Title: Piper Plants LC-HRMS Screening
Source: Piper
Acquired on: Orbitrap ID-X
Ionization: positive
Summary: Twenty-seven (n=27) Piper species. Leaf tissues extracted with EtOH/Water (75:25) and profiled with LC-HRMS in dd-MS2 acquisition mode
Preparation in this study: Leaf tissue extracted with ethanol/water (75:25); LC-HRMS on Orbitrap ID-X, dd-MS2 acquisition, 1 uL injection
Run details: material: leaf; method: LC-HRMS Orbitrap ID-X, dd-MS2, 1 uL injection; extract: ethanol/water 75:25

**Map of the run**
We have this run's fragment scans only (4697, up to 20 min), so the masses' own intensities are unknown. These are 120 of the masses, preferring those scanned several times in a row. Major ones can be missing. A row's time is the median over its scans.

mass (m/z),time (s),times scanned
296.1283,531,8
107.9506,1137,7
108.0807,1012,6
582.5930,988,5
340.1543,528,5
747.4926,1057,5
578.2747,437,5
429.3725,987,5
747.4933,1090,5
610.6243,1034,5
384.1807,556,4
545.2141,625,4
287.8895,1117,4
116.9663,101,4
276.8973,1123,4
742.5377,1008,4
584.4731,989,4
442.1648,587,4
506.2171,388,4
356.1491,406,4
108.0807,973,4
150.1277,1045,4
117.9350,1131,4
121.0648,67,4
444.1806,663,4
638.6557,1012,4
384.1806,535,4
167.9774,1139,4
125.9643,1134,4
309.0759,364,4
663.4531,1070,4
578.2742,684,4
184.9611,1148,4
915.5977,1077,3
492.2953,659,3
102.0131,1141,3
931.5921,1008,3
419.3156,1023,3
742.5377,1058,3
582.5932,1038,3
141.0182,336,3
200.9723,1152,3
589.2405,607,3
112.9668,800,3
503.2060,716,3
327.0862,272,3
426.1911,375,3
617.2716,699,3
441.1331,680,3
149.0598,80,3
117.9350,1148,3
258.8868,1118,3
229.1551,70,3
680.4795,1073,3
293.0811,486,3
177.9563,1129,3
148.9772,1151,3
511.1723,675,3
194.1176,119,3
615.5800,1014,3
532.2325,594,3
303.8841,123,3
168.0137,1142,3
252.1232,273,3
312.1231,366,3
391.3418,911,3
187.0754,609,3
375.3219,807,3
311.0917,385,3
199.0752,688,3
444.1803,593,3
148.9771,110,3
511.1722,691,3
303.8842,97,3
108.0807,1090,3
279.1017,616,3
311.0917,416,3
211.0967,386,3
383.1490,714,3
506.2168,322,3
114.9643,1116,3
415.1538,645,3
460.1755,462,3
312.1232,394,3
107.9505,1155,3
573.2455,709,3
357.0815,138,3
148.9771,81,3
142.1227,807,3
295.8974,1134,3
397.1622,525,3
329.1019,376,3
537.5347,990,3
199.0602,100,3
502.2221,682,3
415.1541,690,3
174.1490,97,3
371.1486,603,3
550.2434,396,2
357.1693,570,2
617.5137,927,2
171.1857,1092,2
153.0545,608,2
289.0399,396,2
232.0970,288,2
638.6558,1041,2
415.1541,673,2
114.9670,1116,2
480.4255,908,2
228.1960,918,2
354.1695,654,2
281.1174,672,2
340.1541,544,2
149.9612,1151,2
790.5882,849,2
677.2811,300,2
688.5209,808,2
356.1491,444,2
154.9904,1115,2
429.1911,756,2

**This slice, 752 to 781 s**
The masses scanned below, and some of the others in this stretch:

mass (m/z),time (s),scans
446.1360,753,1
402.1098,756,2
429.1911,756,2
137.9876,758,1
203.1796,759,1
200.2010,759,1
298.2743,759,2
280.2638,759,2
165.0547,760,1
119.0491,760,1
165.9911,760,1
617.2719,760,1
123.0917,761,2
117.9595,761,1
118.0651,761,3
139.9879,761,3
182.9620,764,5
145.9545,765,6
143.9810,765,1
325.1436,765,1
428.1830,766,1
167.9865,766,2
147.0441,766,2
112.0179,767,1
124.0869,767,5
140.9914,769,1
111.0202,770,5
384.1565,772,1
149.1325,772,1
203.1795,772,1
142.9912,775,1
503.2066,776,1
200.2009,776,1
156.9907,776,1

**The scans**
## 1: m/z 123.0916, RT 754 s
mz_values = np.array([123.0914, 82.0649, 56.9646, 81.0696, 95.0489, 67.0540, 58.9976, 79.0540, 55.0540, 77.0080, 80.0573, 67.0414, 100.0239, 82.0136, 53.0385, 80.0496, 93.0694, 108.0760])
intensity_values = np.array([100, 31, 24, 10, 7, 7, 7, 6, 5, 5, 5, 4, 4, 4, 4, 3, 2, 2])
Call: By mass alone: 82.0649 C5H8N+, 81.0696 C6H9+, 79.0540 C6H7+, 67.0540 C5H7+, 55.0540 C4H7+. No confident formula. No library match.

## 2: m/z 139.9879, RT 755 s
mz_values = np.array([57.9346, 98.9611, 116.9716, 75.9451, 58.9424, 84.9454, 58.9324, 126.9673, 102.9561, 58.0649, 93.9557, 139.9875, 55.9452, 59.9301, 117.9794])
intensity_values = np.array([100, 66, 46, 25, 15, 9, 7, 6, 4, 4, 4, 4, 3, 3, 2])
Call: Reads as inorganic or metal-containing ion.

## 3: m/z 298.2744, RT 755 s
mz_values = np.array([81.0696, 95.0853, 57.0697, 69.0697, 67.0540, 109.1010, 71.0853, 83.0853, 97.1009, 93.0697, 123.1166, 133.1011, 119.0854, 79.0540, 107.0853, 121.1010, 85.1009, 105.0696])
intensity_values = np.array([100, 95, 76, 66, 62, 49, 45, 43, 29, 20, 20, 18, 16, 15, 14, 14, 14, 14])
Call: Fragments: 95.0853 C7H11+, 81.0696 C6H9+. The ion is C18H36NO2+.

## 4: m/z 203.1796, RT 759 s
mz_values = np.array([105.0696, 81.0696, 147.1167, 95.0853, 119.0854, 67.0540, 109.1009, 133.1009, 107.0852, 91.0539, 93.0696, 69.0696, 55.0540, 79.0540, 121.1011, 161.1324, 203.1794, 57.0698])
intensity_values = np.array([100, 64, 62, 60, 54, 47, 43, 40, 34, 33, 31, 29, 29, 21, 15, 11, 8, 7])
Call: Fragment formulas: 147.1167 C11H15+, 105.0696 C8H9+, 81.0696 C6H9+. The ion is C15H23+.

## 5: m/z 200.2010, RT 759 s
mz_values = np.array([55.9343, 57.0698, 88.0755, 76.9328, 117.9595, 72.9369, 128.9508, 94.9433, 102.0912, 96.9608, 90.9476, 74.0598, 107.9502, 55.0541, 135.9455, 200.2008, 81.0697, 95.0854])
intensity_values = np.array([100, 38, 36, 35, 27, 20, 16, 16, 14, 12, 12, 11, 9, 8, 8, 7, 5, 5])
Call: Assigned ions: 102.0912 C5H12NO+, 88.0755 C4H10NO+, 74.0598 C3H8NO+, 57.0698 C4H9+. Ion C12H26NO+, likely [M+H]+ of C12H25NO; structure open. Some main peaks are unassigned, so the spectrum may be mixed.

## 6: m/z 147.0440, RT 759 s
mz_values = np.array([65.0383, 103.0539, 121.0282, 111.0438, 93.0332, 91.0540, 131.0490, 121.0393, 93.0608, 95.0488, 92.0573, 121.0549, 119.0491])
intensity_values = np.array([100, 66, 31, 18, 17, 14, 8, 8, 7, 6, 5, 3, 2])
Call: The ion is C9H7O2+.

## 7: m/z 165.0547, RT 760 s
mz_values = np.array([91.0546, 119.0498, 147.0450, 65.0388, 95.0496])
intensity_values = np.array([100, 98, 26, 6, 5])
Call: The ion is C9H9O3+. This ion alone may not settle the call.

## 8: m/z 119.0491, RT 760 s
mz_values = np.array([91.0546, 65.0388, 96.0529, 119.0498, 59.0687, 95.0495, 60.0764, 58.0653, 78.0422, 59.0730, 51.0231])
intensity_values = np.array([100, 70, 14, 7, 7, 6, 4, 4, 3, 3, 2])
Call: Losses from the precursor: CO to 91.0546. The ion is C8H7O+.

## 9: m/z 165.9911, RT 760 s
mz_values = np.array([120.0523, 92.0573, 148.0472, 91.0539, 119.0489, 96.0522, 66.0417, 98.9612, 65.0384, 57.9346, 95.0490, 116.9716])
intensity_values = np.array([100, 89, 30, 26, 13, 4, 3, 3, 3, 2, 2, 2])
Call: Reads as inorganic or metal-containing ion. This scan alone may not settle the call.

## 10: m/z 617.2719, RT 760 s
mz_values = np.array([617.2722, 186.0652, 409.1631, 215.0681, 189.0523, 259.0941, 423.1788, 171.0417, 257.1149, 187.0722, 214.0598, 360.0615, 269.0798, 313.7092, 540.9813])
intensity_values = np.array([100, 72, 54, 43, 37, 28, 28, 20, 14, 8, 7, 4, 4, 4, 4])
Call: Candidate ion formulas, none certain: C34H42NaO9+ 0.60. Top candidate: [M+Na]+ of C34H42O9. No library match.

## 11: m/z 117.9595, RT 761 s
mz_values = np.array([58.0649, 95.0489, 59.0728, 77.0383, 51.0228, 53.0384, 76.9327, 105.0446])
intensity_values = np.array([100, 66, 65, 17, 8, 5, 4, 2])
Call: No confident formula. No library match.

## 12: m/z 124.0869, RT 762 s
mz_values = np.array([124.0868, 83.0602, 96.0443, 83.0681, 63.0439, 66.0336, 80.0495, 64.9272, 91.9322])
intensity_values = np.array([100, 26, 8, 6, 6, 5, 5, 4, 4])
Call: The ion is C6H10N3+.

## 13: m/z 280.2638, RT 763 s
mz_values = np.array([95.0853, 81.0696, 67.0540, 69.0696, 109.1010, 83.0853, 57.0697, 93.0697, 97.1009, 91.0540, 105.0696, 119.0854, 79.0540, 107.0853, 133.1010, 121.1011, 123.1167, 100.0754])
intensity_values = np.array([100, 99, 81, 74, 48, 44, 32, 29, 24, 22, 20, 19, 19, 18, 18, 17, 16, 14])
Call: Peaks explained: 95.0853 C7H11+, 81.0696 C6H9+, 69.0696 C5H9+, 67.0540 C5H7+. The ion is C18H34NO+. Class: Fatty Acyls.

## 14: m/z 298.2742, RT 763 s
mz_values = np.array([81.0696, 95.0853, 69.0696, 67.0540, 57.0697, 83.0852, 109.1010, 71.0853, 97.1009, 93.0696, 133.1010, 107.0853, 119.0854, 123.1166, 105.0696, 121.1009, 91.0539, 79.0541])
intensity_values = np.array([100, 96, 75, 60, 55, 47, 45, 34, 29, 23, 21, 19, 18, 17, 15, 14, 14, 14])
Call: The ion is C18H36NO2+.

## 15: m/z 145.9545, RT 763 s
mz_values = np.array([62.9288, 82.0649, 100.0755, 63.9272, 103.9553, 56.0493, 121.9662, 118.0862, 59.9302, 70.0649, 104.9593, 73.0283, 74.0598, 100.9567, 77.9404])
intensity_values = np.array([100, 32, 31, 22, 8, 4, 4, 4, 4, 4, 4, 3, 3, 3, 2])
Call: No confident formula. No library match.

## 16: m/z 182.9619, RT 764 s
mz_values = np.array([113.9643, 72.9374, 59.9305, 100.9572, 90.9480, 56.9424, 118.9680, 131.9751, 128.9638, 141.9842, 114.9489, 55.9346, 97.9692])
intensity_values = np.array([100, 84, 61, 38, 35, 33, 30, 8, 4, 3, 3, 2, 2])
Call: Reads as inorganic or metal-containing ion.

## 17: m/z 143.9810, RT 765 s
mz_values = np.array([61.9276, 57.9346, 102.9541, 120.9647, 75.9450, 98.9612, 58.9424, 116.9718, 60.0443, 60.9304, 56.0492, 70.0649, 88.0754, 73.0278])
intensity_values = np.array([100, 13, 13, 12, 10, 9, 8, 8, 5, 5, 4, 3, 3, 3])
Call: Reads as inorganic or metal-containing ion.

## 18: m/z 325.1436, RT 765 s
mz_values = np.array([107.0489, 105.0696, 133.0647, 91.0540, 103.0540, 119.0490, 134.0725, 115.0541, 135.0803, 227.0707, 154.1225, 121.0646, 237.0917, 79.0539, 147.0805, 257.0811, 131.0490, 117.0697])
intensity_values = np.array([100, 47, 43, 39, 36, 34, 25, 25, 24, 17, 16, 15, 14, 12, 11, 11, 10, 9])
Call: The ion is C20H21O4+.

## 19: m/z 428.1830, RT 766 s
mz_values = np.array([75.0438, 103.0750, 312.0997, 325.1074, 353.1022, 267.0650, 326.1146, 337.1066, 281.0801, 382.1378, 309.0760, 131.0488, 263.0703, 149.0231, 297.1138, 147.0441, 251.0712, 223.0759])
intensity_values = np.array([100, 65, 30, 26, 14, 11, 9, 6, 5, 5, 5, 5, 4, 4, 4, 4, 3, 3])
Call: By mass alone: 103.0750 C5H11O2+, 75.0438 C3H7O2+. No confident formula. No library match.

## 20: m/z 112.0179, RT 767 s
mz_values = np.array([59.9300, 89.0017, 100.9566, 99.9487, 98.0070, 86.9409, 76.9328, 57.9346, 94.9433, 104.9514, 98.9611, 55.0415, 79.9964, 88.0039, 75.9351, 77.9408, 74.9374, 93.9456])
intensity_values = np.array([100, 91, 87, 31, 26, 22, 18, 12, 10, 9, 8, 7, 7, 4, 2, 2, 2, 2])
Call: Reads as inorganic or metal-containing ion.

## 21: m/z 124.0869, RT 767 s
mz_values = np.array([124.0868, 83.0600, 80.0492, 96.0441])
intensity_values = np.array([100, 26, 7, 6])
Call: Fragments: 83.0600 C4H7N2+, 80.0492 C5H6N+. The ion is C6H10N3+.

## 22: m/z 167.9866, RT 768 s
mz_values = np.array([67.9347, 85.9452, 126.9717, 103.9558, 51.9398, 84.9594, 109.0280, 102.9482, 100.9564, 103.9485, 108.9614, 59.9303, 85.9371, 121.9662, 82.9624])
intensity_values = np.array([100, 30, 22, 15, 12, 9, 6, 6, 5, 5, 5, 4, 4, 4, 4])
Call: Reads as inorganic or metal-containing ion.

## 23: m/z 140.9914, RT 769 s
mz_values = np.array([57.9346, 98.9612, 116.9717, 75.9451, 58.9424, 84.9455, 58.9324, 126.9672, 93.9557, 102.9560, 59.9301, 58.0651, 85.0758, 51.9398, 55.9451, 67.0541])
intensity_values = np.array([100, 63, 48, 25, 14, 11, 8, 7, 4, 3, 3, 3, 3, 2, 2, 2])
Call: Reads as inorganic or metal-containing ion.

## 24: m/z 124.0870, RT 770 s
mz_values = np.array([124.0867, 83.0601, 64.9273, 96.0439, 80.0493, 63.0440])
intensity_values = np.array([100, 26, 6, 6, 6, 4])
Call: Assigned ions: 83.0601 C4H7N2+, 80.0493 C5H6N+. The ion is C6H10N3+.

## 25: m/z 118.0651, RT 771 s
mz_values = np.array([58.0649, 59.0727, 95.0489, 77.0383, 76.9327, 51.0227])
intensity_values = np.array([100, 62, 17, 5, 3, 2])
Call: The ion is C8H8N+.

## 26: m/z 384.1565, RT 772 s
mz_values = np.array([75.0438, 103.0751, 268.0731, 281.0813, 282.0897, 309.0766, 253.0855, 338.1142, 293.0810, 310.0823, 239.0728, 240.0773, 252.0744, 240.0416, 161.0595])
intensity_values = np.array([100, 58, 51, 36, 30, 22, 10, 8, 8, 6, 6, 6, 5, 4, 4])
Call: By mass alone: 103.0751 C5H11O2+, 75.0438 C3H7O2+. Candidate ion formulas, none certain: C15H27N3NaO5S+ 0.20. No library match.

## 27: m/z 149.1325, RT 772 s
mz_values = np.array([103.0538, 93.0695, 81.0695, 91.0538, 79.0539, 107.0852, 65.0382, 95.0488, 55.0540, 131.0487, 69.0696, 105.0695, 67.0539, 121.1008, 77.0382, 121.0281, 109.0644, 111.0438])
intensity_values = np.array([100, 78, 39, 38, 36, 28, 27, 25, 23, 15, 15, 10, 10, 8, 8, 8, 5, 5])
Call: Losses from the precursor: C3H6 to 107.0852, C4H8 to 93.0695, C5H8 to 81.0695. The ion is C11H17+.

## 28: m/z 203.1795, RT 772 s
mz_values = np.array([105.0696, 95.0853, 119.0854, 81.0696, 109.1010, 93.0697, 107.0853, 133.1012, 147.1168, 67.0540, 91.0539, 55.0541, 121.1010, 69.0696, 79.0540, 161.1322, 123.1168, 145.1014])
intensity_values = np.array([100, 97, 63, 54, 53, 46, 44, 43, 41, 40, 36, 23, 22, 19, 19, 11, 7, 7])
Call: The ion is C15H23+.

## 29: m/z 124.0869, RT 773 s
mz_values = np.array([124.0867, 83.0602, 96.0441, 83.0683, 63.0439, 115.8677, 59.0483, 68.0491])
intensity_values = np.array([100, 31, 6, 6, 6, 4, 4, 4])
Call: Fragments: 83.0602 C4H7N2+, 68.0491 C4H6N+. The ion is C6H10N3+.

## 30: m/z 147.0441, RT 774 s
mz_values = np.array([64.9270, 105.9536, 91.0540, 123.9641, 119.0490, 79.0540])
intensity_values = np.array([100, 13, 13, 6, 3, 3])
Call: Best ion formula, uncertain: C9H7O2+. This spectrum alone may not be enough to confirm it. Some main peaks are unassigned, so the spectrum may be mixed.

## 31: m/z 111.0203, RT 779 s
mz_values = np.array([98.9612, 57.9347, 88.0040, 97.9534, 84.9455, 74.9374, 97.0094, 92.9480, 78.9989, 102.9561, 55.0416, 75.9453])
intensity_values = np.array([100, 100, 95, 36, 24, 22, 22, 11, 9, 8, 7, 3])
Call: Reads as inorganic or metal-containing ion.

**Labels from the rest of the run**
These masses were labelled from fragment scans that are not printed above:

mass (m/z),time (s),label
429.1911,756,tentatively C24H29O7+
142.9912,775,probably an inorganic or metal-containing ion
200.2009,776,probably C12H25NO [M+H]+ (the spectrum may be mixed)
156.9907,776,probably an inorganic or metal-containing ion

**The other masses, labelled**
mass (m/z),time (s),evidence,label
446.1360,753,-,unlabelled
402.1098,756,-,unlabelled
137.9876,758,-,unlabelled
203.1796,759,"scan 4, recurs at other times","C15H23+ (perhaps background, or a peak's tail)"
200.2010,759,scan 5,probably C12H25NO [M+H]+ (the spectrum may be mixed)
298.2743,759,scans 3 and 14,C18H36NO2+
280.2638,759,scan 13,C18H34NO+
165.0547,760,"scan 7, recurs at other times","probably C9H9O3+ (perhaps background, or a peak's tail)"
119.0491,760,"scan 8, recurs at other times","C8H7O+ (perhaps background, or a peak's tail)"
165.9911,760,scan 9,probably an inorganic or metal-containing ion
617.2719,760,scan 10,unlabelled
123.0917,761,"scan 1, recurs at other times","unlabelled (perhaps background, or a peak's tail)"
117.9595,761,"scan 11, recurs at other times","unlabelled (perhaps background, or a peak's tail)"
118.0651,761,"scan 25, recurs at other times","probably C8H8N+ (perhaps background, or a peak's tail)"
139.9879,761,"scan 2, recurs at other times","probably an inorganic or metal-containing ion (perhaps background, or a peak's tail)"
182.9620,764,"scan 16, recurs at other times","probably an inorganic or metal-containing ion (perhaps background, or a peak's tail)"
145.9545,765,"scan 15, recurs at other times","unlabelled (perhaps background, or a peak's tail)"
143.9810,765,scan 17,probably an inorganic or metal-containing ion
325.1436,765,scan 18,C20H21O4+
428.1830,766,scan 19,unlabelled
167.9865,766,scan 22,probably an inorganic or metal-containing ion
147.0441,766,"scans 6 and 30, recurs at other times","C9H7O2+ (perhaps background, or a peak's tail)"
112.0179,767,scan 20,probably an inorganic or metal-containing ion
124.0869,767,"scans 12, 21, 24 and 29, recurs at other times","C6H10N3+ (perhaps background, or a peak's tail)"
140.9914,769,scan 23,probably an inorganic or metal-containing ion
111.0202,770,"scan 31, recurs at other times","probably an inorganic or metal-containing ion (perhaps background, or a peak's tail)"
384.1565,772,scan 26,unlabelled
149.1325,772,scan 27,C11H17+
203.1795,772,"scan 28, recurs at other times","C15H23+ (perhaps background, or a peak's tail)"
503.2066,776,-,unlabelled